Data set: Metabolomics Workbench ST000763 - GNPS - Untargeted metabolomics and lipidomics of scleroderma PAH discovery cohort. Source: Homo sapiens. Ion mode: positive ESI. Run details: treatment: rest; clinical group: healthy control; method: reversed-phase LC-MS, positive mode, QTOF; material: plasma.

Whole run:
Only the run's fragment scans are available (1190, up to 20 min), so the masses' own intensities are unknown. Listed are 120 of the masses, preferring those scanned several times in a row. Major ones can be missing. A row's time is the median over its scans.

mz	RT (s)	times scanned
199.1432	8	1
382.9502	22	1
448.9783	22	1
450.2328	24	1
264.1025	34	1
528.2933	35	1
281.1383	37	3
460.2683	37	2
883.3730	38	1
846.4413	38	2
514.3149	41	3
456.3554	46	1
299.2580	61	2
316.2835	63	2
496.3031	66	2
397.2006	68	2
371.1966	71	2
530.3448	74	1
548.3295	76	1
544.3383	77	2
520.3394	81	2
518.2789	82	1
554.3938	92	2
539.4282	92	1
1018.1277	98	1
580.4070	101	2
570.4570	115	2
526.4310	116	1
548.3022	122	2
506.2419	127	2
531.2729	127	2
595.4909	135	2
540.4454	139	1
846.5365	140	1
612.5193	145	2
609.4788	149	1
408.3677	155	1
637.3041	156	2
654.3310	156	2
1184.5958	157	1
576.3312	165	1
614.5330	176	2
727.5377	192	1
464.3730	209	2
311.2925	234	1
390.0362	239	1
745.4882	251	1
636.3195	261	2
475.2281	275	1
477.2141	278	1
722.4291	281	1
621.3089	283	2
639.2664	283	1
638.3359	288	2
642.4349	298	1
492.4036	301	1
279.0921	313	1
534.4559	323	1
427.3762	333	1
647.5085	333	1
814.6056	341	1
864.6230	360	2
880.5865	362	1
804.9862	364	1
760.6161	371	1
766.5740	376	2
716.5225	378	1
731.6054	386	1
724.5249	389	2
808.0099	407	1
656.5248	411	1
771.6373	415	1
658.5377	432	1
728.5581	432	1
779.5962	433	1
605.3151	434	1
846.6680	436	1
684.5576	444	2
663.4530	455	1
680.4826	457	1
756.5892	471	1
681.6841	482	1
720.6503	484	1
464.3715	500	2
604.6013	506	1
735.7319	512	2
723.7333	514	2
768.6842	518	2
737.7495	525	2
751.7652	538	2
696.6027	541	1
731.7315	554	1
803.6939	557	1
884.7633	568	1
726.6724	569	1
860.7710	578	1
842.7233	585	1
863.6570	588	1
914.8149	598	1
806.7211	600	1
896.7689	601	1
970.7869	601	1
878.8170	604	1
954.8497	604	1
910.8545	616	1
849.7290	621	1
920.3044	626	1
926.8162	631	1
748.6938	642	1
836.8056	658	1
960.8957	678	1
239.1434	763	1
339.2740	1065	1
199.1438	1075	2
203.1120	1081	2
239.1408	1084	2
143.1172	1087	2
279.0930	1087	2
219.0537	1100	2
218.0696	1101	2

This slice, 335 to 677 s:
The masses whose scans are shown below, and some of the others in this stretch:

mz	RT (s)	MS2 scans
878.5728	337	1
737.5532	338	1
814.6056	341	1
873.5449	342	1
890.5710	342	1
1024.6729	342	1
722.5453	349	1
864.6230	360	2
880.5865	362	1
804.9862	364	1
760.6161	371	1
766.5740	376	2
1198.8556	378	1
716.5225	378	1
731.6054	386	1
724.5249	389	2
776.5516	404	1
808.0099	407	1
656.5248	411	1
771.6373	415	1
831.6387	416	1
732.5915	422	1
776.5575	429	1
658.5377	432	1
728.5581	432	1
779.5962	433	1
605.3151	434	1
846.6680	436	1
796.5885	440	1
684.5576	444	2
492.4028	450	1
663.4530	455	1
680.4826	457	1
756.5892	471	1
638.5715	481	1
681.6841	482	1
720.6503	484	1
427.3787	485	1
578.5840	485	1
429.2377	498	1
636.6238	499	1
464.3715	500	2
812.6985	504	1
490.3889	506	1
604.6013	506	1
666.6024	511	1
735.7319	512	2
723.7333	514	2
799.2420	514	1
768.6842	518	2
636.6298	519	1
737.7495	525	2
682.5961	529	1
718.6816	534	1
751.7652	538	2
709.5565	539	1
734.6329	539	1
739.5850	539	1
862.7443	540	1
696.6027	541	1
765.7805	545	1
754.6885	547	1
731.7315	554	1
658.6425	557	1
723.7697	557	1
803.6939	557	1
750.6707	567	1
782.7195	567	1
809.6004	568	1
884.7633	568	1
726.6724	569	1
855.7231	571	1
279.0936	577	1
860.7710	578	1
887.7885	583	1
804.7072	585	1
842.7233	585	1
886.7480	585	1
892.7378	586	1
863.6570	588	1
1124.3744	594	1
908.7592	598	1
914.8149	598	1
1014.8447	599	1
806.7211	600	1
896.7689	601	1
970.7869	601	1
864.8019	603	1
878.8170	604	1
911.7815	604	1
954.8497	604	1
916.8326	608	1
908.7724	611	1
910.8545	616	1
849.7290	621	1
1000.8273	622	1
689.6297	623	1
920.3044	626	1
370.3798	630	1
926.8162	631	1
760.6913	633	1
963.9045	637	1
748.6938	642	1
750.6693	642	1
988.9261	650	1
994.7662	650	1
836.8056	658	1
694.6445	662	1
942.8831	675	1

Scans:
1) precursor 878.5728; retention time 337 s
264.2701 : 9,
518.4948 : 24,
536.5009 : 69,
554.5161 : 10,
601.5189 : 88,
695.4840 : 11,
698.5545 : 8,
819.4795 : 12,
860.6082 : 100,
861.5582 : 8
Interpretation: Best ion formula, uncertain: C45H85NO13P+. A better scan would help confirm this.

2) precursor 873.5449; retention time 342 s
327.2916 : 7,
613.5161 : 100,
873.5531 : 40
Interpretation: Best ion formula, uncertain: C46H82O13P+. A better scan would help confirm this.

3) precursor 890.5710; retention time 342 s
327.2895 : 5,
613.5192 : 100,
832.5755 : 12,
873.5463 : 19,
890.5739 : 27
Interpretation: [M+NH4]+ of PI 37:4, C46H81O13P (rule-based lipid annotation).

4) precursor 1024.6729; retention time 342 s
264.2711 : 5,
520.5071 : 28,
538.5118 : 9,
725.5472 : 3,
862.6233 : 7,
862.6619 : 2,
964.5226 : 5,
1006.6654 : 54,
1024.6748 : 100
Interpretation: Likely formula C52H97NO18 ([M+H]+, ion C52H98NO18+). Class: Sphingolipids.
Ranked candidates for C52H97NO18 [M+H]+: CCCCCCCCCCCCCC=CC(O)C(COC1OC(CO)C(OC2OC(CO)C(OC3OC(CO)C(O)C(O)C3O)C(O)C2O)C(O)C1O)NC(=O)CCCCCCCCCCCCCCC 0.27; iGb3Cer d18:1/16:0, CCCCCCCCCCCCCC=CC(O)C(COC1OC(CO)C(OC2OC(CO)C(O)C(OC3OC(CO)C(O)C(O)C3O)C2O)C(O)C1O)NC(=O)CCCCCCCCCCCCCCC 0.07; CCCCCCCCCCCCCC=CC(O)C(COC1OC(COC2OC(COC3OC(CO)C(O)C(O)C3O)C(O)C(O)C2O)C(O)C(O)C1O)NC(=O)CCCCCCCCCCCCCCC 0.04; none of these 0.62

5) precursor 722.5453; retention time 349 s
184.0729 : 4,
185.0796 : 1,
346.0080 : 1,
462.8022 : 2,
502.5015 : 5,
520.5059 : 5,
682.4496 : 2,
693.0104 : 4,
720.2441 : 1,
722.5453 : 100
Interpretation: Best ion formula, uncertain: C40H78NNaO6P+. Another ion of the same compound would help confirm this.

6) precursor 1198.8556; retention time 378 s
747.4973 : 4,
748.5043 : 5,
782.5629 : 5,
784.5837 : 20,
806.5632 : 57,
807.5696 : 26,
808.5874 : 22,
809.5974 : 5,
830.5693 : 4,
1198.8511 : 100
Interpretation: Likely formula C63H111N11O11 ([M+H]+, ion C63H112N11O11+). A better scan would help confirm this.

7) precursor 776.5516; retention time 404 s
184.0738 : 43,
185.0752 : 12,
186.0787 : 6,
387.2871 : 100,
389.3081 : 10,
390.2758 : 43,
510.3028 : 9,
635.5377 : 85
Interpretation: Best ion formula, uncertain: C45H77NO7P+. What was isolated is the M+2 isotope of that ion.

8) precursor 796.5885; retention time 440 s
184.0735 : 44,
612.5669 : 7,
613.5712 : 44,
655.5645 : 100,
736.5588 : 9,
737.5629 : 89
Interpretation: Best ion formula, uncertain: C45H83NO8P+. Class: Glycerophospholipids.

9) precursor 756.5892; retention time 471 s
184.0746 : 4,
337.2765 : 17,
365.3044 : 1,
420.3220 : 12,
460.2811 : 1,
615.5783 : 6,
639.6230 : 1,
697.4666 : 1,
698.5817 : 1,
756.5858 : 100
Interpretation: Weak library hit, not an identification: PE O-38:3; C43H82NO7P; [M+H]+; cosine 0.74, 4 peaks. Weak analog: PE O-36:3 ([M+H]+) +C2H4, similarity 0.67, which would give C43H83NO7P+.

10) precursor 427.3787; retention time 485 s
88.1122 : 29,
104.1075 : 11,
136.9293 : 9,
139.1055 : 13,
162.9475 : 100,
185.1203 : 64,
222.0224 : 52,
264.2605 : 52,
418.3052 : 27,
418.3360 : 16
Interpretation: Small ions: 104.1075 C5H14NO+, 88.1122 C5H14N+.

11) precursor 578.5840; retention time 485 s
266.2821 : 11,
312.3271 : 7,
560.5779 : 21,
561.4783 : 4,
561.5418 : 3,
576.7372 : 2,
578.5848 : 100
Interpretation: Ion formula C38H76NO2+; adduct and structure open. A better scan would help confirm this.

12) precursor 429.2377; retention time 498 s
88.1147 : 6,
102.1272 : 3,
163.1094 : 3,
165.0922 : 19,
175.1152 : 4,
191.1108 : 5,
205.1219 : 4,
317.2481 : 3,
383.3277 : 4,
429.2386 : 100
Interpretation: Small ions: 165.0922 C10H13O2+, 102.1272 C6H16N+.

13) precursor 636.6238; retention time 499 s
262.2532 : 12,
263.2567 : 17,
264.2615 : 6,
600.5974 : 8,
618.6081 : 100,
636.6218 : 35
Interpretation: Best ion formula, uncertain: C41H80NO3+. What was isolated is the M+2 isotope of that ion.

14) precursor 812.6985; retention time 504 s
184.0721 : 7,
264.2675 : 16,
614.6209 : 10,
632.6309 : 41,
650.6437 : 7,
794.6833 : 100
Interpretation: Ion formula C48H94NO8+; adduct and structure open. A better scan would help confirm this.

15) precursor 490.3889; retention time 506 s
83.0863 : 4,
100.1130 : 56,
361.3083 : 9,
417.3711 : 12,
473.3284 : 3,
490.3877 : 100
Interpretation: Best ion formula, uncertain: C30H52NO4+.

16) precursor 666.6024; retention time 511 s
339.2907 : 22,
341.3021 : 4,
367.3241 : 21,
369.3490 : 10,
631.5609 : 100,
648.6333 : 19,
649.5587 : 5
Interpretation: Ion formula C41H80NO5+; adduct and structure open. A better scan would help confirm this.

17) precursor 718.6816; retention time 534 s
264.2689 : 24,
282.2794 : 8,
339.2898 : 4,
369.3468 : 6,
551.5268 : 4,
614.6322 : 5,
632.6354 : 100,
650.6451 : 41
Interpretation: Candidate ion formulas, none certain: C45H88N3O3+ 0.11.

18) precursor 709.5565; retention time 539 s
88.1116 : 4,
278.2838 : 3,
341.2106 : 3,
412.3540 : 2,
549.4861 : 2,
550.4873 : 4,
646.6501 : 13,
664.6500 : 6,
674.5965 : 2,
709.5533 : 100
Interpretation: Best ion formula, uncertain: C47H74NaO3+. Another ion of the same compound would help confirm this.

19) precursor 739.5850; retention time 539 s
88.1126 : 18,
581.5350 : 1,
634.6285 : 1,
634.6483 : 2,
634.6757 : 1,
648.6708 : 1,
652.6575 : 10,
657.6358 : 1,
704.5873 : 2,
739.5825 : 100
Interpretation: Best ion formula, uncertain: C45H80NaO6+. Another ion of the same compound would help confirm this.

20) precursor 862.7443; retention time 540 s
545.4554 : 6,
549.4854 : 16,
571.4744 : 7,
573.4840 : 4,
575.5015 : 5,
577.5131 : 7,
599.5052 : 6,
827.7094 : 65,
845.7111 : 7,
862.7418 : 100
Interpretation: Best ion formula, uncertain: C53H98NO7+. What was isolated is the M+2 isotope of that ion.

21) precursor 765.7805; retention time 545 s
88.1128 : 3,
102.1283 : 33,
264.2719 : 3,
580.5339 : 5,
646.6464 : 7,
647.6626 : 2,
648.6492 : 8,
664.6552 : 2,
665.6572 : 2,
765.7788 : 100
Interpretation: Small ions: 102.1283 C6H16N+, 88.1128 C5H14N+.

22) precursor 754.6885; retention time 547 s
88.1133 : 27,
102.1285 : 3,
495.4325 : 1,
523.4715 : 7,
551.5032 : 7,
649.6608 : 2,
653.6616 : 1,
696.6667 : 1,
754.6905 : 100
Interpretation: Ion formula C46H92NO6+; adduct and structure open.

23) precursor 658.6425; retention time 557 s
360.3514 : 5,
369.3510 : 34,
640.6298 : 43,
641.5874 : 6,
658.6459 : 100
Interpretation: Ion formula C42H85NNaO2+; adduct and structure open. Another ion of the same compound would help confirm this.

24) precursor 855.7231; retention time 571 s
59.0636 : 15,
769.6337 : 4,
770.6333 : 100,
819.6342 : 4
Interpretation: Best ion formula, uncertain: C53H95N2O6+. Another ion of the same compound would help confirm this.

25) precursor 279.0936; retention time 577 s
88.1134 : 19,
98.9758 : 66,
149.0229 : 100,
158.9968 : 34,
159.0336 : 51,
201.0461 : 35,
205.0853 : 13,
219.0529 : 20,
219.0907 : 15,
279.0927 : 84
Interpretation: Ion formula C18H16OP+; adduct and structure open. Some main peaks are unassigned, so the spectrum may be mixed.

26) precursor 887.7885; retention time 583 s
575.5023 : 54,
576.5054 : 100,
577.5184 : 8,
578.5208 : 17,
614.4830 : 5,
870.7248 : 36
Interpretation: Ion formula C56H104NO6+; adduct and structure open. What was isolated is the M+1 isotope of that ion.

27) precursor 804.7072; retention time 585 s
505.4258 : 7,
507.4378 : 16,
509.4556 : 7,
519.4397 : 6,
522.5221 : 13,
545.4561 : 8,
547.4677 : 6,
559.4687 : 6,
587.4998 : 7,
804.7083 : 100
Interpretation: Ion formula C50H94NO6+; adduct and structure open. A better scan would help confirm this.

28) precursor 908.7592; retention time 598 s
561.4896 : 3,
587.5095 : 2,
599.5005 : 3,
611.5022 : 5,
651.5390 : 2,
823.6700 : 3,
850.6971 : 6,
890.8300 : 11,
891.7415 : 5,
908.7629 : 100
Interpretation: Ion formula C58H100NO6+; adduct and structure open. Class: Glycerolipids. What was isolated is the M+2 isotope of that ion.

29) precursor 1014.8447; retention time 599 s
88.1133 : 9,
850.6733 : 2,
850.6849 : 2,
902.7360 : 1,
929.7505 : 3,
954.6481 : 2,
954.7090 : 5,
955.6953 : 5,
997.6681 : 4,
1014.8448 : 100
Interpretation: Best ion formula, uncertain: C66H112NO6+. A better scan would help confirm this.

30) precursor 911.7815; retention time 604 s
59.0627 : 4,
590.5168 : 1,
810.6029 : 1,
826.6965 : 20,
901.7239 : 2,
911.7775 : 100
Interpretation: Best ion formula, uncertain: C57H103N2O6+. Another ion of the same compound would help confirm this.

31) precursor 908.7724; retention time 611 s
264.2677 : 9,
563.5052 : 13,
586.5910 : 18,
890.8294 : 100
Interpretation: Ion formula C58H102NO6+; adduct and structure open.

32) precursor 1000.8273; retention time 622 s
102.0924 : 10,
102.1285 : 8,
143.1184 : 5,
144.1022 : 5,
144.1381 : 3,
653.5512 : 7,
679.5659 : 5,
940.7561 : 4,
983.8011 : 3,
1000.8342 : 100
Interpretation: Best ion formula, uncertain: C65H110NO6+.

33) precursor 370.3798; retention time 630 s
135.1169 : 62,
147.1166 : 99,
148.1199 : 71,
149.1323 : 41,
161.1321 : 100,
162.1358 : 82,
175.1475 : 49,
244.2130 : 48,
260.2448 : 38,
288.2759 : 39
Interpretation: Small ions: 161.1321 C12H17+, 149.1323 C11H17+, 147.1166 C11H15+, 135.1169 C10H15+.

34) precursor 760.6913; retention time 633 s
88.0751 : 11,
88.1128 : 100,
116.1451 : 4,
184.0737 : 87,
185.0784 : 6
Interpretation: Small ions: 88.1128 C5H14N+, 88.0751 C4H10NO+.

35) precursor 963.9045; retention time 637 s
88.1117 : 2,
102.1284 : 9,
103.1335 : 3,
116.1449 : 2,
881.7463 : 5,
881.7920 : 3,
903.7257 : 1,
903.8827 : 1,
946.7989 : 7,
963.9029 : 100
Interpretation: Precursor loses C2H4O2 to 903.8827. Small ions: 102.1284 C6H16N+, 88.1117 C5H14N+.

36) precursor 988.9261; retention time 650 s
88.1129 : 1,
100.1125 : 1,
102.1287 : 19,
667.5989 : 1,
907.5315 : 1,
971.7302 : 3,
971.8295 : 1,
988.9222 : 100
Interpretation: Best ion formula, uncertain: C63H122NO6+. A better scan would help confirm this.

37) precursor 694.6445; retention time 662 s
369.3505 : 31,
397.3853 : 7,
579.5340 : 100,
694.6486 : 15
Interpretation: Best ion formula, uncertain: C47H82NO2+. What was isolated is the M+2 isotope of that ion.

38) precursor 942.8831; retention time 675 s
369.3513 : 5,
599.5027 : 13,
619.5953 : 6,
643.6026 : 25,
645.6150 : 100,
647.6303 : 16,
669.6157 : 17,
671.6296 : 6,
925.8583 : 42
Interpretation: Best ion formula, uncertain: C61H116NO5+. Another ion of the same compound would help confirm this.

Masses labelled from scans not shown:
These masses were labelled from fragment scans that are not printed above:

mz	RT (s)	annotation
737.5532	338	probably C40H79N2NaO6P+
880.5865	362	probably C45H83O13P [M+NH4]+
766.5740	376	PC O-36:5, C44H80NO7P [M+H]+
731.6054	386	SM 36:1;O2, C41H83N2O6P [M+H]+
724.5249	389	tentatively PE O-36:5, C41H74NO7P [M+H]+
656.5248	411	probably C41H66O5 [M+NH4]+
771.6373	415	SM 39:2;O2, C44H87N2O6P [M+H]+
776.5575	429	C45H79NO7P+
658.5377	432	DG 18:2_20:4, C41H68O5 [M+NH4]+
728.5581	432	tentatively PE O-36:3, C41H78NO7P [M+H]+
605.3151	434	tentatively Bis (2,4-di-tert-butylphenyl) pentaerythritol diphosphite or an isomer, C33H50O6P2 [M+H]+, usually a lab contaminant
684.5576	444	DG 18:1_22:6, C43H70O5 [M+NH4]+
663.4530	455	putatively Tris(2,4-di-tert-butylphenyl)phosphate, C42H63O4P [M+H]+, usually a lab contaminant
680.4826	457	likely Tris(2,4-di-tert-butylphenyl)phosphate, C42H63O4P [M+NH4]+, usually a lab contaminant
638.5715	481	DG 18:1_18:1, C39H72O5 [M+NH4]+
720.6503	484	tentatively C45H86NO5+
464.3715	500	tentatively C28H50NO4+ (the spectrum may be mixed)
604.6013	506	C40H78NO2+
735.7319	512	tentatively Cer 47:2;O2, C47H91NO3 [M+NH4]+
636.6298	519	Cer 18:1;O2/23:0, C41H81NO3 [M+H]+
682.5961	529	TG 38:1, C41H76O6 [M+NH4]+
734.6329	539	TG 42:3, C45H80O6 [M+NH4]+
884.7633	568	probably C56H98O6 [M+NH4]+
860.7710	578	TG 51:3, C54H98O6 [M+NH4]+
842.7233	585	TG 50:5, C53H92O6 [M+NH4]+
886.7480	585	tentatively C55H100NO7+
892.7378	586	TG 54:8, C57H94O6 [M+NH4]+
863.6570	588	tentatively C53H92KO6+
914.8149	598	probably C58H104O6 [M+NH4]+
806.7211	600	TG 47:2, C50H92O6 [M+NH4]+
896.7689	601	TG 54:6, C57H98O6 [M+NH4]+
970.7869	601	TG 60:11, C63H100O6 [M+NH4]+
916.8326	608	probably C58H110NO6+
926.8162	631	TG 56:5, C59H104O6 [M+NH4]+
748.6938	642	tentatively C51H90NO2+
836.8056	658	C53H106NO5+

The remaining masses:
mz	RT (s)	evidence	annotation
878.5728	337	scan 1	tentatively C45H85NO13P+
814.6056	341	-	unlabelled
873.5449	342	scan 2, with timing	probably [M+H]+ of the molecule that gives 890.5710 (PI 37:4)
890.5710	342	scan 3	PI 37:4, C46H81O13P [M+NH4]+
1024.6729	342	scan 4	probably C52H97NO18 [M+H]+
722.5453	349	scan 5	tentatively C40H78NNaO6P+
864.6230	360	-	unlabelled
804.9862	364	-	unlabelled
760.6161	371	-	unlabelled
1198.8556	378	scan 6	probably C63H111N11O11 [M+H]+
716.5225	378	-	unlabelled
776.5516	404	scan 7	perhaps an isotope peak of C45H77NO7P+
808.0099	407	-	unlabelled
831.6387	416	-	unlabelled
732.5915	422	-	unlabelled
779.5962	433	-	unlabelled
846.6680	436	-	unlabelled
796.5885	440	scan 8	tentatively C45H83NO8P+
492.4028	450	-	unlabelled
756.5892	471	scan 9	unlabelled
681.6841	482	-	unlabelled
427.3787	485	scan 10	unlabelled
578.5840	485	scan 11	probably C38H76NO2+
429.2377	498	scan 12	unlabelled
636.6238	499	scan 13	perhaps an isotope peak of C41H80NO3+
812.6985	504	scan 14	probably C48H94NO8+
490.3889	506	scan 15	tentatively C30H52NO4+
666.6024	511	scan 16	probably C41H80NO5+
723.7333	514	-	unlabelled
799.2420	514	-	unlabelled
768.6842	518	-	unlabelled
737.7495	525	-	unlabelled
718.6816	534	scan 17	unlabelled
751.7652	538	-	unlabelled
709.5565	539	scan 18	tentatively C47H74NaO3+
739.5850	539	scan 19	tentatively C45H80NaO6+
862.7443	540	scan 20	perhaps an isotope peak of C53H98NO7+
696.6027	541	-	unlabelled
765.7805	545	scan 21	unlabelled
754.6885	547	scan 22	probably C46H92NO6+
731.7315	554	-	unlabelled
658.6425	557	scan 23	probably C42H85NNaO2+
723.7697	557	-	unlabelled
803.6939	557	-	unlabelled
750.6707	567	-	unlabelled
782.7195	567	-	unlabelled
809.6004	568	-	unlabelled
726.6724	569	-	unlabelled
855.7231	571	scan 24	tentatively C53H95N2O6+
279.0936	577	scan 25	probably C18H16OP+ (the spectrum may be mixed)
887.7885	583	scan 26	perhaps an isotope peak of C56H104NO6+
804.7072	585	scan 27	probably C50H94NO6+
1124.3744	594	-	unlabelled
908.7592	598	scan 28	perhaps an isotope peak of C58H100NO6+
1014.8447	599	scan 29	tentatively C66H112NO6+
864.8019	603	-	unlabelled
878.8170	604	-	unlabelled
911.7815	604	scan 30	tentatively C57H103N2O6+
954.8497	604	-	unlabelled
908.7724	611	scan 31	probably C58H102NO6+
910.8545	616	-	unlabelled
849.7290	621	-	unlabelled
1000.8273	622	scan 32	tentatively C65H110NO6+
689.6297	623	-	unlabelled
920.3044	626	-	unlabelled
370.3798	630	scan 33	unlabelled
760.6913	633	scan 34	unlabelled
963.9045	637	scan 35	unlabelled
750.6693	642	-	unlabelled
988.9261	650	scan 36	tentatively C63H122NO6+
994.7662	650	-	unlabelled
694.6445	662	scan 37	perhaps an isotope peak of C47H82NO2+
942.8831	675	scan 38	tentatively C61H116NO5+

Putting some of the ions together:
- At 342 s, 2 masses probably come from one molecule, PI 37:4 (C46H81O13P): 890.5710 [M+NH4]+ and 873.5449 [M+H]+.